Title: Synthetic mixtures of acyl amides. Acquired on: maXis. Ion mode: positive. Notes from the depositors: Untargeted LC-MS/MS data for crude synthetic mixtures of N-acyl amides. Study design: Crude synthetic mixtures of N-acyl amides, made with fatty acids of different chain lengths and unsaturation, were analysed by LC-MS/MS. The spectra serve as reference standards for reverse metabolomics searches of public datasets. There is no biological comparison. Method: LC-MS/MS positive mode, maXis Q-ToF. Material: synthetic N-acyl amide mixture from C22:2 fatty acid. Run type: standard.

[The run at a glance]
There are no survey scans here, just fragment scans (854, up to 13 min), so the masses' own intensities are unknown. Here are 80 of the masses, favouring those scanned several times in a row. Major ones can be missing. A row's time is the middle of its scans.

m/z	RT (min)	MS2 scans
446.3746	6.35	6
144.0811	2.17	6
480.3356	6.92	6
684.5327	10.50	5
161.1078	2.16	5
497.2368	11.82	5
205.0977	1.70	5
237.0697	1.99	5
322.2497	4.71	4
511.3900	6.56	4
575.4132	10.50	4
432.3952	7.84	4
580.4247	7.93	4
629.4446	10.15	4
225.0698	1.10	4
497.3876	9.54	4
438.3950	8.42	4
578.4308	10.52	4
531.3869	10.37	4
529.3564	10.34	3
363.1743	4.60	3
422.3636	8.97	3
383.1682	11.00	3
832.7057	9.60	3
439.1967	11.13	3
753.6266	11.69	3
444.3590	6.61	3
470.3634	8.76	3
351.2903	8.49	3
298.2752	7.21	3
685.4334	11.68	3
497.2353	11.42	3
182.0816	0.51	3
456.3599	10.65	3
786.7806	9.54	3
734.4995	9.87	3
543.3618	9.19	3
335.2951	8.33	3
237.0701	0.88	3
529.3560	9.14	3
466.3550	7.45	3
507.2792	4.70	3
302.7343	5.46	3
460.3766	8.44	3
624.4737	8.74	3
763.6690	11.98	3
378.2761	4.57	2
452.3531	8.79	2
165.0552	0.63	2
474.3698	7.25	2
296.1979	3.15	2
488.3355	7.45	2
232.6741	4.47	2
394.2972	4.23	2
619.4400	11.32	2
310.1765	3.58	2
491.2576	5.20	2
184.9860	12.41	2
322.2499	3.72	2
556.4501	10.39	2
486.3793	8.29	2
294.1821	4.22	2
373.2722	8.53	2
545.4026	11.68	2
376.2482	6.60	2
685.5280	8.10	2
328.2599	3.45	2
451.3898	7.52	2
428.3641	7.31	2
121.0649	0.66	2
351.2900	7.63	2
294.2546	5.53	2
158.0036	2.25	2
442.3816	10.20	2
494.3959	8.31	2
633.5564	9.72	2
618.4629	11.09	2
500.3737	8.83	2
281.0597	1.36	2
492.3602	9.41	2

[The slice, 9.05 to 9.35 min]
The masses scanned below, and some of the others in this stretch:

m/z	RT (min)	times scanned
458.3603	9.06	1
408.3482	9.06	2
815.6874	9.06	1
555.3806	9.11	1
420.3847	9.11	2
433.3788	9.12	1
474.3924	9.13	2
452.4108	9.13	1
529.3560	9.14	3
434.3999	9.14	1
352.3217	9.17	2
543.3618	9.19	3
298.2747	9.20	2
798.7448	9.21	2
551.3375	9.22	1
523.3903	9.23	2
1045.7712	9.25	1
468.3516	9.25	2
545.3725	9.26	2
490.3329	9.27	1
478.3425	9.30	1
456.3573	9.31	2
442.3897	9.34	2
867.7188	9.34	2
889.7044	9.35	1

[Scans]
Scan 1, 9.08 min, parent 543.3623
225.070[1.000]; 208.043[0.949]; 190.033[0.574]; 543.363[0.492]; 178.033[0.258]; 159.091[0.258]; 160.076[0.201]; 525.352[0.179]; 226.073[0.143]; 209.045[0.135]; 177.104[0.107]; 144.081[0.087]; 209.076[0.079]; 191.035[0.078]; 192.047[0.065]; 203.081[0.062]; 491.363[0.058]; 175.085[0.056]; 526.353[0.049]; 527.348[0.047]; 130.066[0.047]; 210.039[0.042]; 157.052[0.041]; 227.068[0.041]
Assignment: Losses from the precursor: H2O to 525.352. Fragments with one fitting formula: 159.091 C10H11N2+. Commonly read as 159.091 (tryptophan immonium), though other structures fit. Formula: undetermined. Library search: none.

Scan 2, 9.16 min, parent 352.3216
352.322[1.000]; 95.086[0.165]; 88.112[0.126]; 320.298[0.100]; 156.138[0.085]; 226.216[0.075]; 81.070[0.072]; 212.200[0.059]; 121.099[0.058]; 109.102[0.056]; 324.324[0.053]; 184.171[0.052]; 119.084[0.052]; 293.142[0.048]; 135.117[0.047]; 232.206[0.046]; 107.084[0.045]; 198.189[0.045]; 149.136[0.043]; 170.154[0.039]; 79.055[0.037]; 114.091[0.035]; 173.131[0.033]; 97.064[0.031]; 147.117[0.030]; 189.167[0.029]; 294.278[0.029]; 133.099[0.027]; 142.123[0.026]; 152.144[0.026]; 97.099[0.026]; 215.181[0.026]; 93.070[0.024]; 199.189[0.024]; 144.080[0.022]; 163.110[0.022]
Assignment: Ion formula probably C22H42NO2+. (p = 0.84).
Peaks: 79.055 = C6H7+; 81.070 = C6H9+; 88.112 = C5H14N+; 93.070 = C7H9+; 95.086 = C7H11+; 97.064 = C6H9O+; 109.102 = C8H13+; 114.091 = C6H12NO+; 135.117 = C10H15+; 142.123 = C8H16NO+; 147.117 = C11H15+; 152.144 = C10H18N+; 156.138 = C9H18NO+; 170.154 = C10H20NO+; 184.171 = C11H22NO+; 226.216 = C14H28NO+; 352.322 = precursor

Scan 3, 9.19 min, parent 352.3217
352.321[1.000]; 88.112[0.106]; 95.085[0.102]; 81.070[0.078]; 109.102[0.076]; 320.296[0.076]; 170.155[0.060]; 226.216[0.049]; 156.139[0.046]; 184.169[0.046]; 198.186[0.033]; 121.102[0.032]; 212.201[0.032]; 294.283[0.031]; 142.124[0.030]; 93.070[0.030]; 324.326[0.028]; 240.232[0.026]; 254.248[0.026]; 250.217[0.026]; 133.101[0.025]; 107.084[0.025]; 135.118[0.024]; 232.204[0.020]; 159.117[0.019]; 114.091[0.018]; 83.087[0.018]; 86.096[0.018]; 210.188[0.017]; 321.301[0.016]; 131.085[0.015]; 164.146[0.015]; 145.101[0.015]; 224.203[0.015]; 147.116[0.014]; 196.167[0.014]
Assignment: Ion formula probably C22H42NO2+. (p = 0.84).
Peaks: 81.070 = C6H9+; 86.096 = C5H12N+; 88.112 = C5H14N+; 93.070 = C7H9+; 95.085 = C7H11+; 109.102 = C8H13+; 114.091 = C6H12NO+; 121.102 = C9H13+; 133.101 = C10H13+; 135.118 = C10H15+; 145.101 = C11H13+; 147.116 = C11H15+; 156.139 = C9H18NO+; 159.117 = C12H15+; 170.155 = C10H20NO+; 184.169 = C11H22NO+; 198.186 = C12H24NO+; 212.201 = C13H26NO+; 226.216 = C14H28NO+; 240.232 = C15H30NO+; 250.217 = C16H28NO+; 254.248 = C16H32NO+; 320.296 = C21H38NO+; 324.326 = C21H42NO+; 352.321 = precursor

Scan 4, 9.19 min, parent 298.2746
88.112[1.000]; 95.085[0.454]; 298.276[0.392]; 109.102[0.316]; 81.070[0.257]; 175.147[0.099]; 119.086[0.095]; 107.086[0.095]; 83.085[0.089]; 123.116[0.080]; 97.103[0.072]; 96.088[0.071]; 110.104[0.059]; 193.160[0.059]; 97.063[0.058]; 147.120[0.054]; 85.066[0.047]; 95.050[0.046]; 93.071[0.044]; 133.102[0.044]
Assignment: Likely formula C18H35NO2 ([M+H]+, ion C18H36NO2+). (p = 0.77).
Peaks: 81.070 = C6H9+; 83.085 = C6H11+; 88.112 = C5H14N+; 93.071 = C7H9+; 95.050 = C6H7O+; 95.085 = C7H11+; 107.086 = C8H11+; 109.102 = C8H13+; 119.086 = C9H11+; 123.116 = C9H15+; 133.102 = C10H13+; 298.276 = precursor

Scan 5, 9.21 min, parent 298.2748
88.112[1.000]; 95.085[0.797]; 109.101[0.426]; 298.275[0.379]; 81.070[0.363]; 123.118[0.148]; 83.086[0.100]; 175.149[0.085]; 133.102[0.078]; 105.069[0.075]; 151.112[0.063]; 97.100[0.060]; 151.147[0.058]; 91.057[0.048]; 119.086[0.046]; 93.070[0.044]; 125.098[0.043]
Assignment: Likely formula C18H35NO2 ([M+H]+, ion C18H36NO2+). (p = 0.77).
Peaks: 81.070 = C6H9+; 83.086 = C6H11+; 88.112 = C5H14N+; 93.070 = C7H9+; 95.085 = C7H11+; 109.101 = C8H13+; 119.086 = C9H11+; 123.118 = C9H15+; 133.102 = C10H13+; 151.112 = C10H15O+; 298.275 = precursor

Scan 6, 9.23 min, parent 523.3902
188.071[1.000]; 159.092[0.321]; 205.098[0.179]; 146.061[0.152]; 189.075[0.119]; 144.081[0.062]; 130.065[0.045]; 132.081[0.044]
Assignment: Composition C33H51N2O3+; not identified further. (p = 0.99).
Peaks: 130.065 = C9H8N+; 132.081 = C9H10N+; 146.061 = C9H8NO+; 159.092 = C10H11N2+; 188.071 = C11H10NO2+; 205.098 = C11H13N2O2+

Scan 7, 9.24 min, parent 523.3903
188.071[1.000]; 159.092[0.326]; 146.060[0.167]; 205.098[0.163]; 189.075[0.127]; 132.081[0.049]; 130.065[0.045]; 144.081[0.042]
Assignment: Composition C33H51N2O3+; not identified further. (p = 0.99).
Peaks: 130.065 = C9H8N+; 132.081 = C9H10N+; 146.060 = C9H8NO+; 159.092 = C10H11N2+; 188.071 = C11H10NO2+; 205.098 = C11H13N2O2+

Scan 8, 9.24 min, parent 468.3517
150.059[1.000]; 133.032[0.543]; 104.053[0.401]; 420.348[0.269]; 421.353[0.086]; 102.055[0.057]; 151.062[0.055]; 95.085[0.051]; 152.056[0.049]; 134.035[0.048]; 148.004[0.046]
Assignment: Likely formula C27H49NO3S ([M+H]+, ion C27H50NO3S+). (p = 0.99).
Peaks: 95.085 = C7H11+; 102.055 = C4H8NO2+; 104.053 = C4H10NS+; 133.032 = C5H9O2S+; 150.059 = C5H12NO2S+; 420.348 = C26H46NO3+

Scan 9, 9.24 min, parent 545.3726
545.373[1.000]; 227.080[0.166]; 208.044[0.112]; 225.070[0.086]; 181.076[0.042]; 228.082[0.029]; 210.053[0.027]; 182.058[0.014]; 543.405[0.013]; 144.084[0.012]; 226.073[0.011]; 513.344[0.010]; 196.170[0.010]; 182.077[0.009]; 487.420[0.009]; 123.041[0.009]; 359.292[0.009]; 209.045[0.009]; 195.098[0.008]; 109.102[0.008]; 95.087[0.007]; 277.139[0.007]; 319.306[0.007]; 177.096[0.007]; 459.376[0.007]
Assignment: Likely formula C33H50N2O3 ([M+Na]+, ion C33H50N2NaO3+). (p = 0.92). Class: Carboxylic acids and derivatives. Another ion of the same compound would help confirm this.
Peaks: 109.102 = C8H13+; 123.041 = C5H8NaO2+; 181.076 = C12H9N2+; 182.058 = C10H9NNaO+; 196.170 = C12H22NO+; 210.053 = C11H9NNaO2+; 227.080 = C11H12N2NaO2+; 359.292 = C22H40NaO2+; 513.344 = C32H46N2NaO2+; 545.373 = precursor

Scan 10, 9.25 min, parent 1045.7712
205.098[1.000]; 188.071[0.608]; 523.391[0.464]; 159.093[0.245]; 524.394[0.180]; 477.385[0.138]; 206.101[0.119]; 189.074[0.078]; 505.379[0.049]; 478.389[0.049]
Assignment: Comes out with scan 9, and together they fit one molecule, C33H50N2O3, as [M+Na]+ there and [2M+H]+ here. So this ion is probably C66H101N4O6+.
Peaks: 159.093 = C10H11N2+; 188.071 = C11H10NO2+; 205.098 = C11H13N2O2+; 477.385 = C32H49N2O+; 505.379 = C33H49N2O2+

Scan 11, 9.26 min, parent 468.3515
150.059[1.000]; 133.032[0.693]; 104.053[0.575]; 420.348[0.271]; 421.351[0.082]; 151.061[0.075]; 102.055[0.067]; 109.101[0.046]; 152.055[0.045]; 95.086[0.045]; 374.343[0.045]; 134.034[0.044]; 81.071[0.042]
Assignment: Likely formula C27H49NO3S ([M+H]+, ion C27H50NO3S+). (p = 0.99).
Peaks: 81.071 = C6H9+; 95.086 = C7H11+; 102.055 = C4H8NO2+; 104.053 = C4H10NS+; 109.101 = C8H13+; 133.032 = C5H9O2S+; 150.059 = C5H12NO2S+; 374.343 = C25H44NO+; 420.348 = C26H46NO3+

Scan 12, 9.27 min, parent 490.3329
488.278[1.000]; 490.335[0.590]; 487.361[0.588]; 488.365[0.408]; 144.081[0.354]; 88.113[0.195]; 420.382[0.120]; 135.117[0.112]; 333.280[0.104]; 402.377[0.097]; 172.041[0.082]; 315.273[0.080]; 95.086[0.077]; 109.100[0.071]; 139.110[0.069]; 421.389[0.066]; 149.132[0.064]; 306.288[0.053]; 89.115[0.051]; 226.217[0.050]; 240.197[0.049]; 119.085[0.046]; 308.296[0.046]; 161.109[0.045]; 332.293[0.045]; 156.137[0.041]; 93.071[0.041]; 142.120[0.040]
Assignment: Elutes with scan 8, and together they fit one molecule, C27H49NO3S, as [M+H]+ there and [M+Na]+ here. The ion is then C27H49NNaO3S+.

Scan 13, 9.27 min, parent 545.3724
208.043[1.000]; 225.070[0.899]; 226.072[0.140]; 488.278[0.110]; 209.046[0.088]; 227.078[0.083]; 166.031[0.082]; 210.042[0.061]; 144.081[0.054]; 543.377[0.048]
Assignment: Ion formula probably C30H54KN2O4+. Another ion of the same compound would help confirm this.

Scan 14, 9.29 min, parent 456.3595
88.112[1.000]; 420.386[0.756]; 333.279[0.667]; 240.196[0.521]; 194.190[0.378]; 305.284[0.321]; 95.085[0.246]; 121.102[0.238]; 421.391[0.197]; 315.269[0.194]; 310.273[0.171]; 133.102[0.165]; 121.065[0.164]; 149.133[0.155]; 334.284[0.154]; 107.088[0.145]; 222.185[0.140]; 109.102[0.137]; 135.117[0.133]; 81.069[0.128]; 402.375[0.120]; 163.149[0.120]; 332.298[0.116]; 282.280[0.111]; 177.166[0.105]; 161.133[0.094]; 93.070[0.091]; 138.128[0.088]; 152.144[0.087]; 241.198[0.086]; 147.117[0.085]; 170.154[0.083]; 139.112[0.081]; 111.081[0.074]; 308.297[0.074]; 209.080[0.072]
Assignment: Tentatively His-C22:2, CCCCCC=CCC=CCCCCCCCCCCCC(=O)NC(Cc1ncc[nH]1)C(=O)O or a related isomer (C28H47N3O3, [M+H-H2O]+). (p = 0.63).
Peaks: 81.069 = C6H9+; 88.112 = C5H14N+; 93.070 = C7H9+; 95.085 = C7H11+; 109.102 = C8H13+; 111.081 = C7H11O+; 121.065 = C8H9O+; 121.102 = C9H13+; 133.102 = C10H13+; 135.117 = C10H15+; 138.128 = C9H16N+; 139.112 = C9H15O+; 147.117 = C11H15+; 149.133 = C11H17+; 152.144 = C10H18N+; 161.133 = C12H17+; 163.149 = C12H19+; 170.154 = C10H20NO+; 194.190 = C13H24N+; 222.185 = C14H24NO+; 240.196 = C14H26NO2+; 282.280 = C18H36NO+; 305.284 = C21H37O+; 315.269 = C22H35O+; 333.279 = C22H37O2+

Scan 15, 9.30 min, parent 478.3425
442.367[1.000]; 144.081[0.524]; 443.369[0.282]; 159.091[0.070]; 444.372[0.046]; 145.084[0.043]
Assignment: Losses from the precursor: HCl to 442.367. Formula: undetermined. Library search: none.

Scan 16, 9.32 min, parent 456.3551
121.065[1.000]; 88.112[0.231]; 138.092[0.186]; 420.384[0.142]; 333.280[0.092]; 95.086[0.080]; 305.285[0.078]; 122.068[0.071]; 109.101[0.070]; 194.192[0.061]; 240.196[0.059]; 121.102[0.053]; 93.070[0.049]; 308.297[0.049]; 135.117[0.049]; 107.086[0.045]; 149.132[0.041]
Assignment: Fragments with one fitting formula: 138.092 C8H12NO+, 121.102 C9H13+, 121.065 C8H9O+, 109.101 C8H13+, 95.086 C7H11+, 88.112 C5H14N+. Formula: undetermined. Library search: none.

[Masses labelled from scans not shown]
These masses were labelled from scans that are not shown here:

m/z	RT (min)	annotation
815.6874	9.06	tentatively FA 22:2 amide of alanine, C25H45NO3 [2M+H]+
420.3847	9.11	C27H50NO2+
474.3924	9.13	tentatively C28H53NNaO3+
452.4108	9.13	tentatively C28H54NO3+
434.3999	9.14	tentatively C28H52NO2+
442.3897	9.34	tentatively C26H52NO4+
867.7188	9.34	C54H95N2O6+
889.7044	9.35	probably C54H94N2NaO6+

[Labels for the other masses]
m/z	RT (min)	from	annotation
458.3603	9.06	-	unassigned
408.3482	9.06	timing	probably [M+H]+ of the molecule that gives 815.6874 (tentatively FA 22:2 amide of alanine)
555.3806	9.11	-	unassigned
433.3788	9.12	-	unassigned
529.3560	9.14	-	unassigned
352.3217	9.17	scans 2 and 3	tentatively C22H42NO2+
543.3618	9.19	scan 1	unassigned
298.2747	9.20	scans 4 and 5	probably C18H35NO2 [M+H]+
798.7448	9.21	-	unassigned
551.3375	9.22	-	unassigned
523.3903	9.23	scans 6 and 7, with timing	probably [M+H]+ of the molecule that gives 545.3725 (C33H50N2O3)
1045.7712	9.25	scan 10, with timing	probably [2M+H]+ of the molecule that gives 545.3725 (C33H50N2O3)
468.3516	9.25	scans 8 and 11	probably C27H49NO3S [M+H]+
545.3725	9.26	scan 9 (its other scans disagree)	probably C33H50N2O3 [M+Na]+
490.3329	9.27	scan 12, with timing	probably [M+Na]+ of the molecule that gives 468.3516 (C27H49NO3S)
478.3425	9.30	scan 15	unassigned
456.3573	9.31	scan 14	tentatively His-C22:2 or an isomer, C28H47N3O3 [M+H-H2O]+

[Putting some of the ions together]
- At 9.06 min, 2 masses probably come from one molecule, tentatively FA 22:2 amide of alanine (C25H45NO3): 815.6874 [2M+H]+ and 408.3482 [M+H]+.
- At 9.25 min, 2 masses probably come from one molecule, C27H49NO3S: 468.3516 [M+H]+ and 490.3329 [M+Na]+.
- At 9.26 min, 3 masses probably come from one molecule, C33H50N2O3: 545.3725 [M+Na]+, 523.3903 [M+H]+ and 1045.7712 [2M+H]+.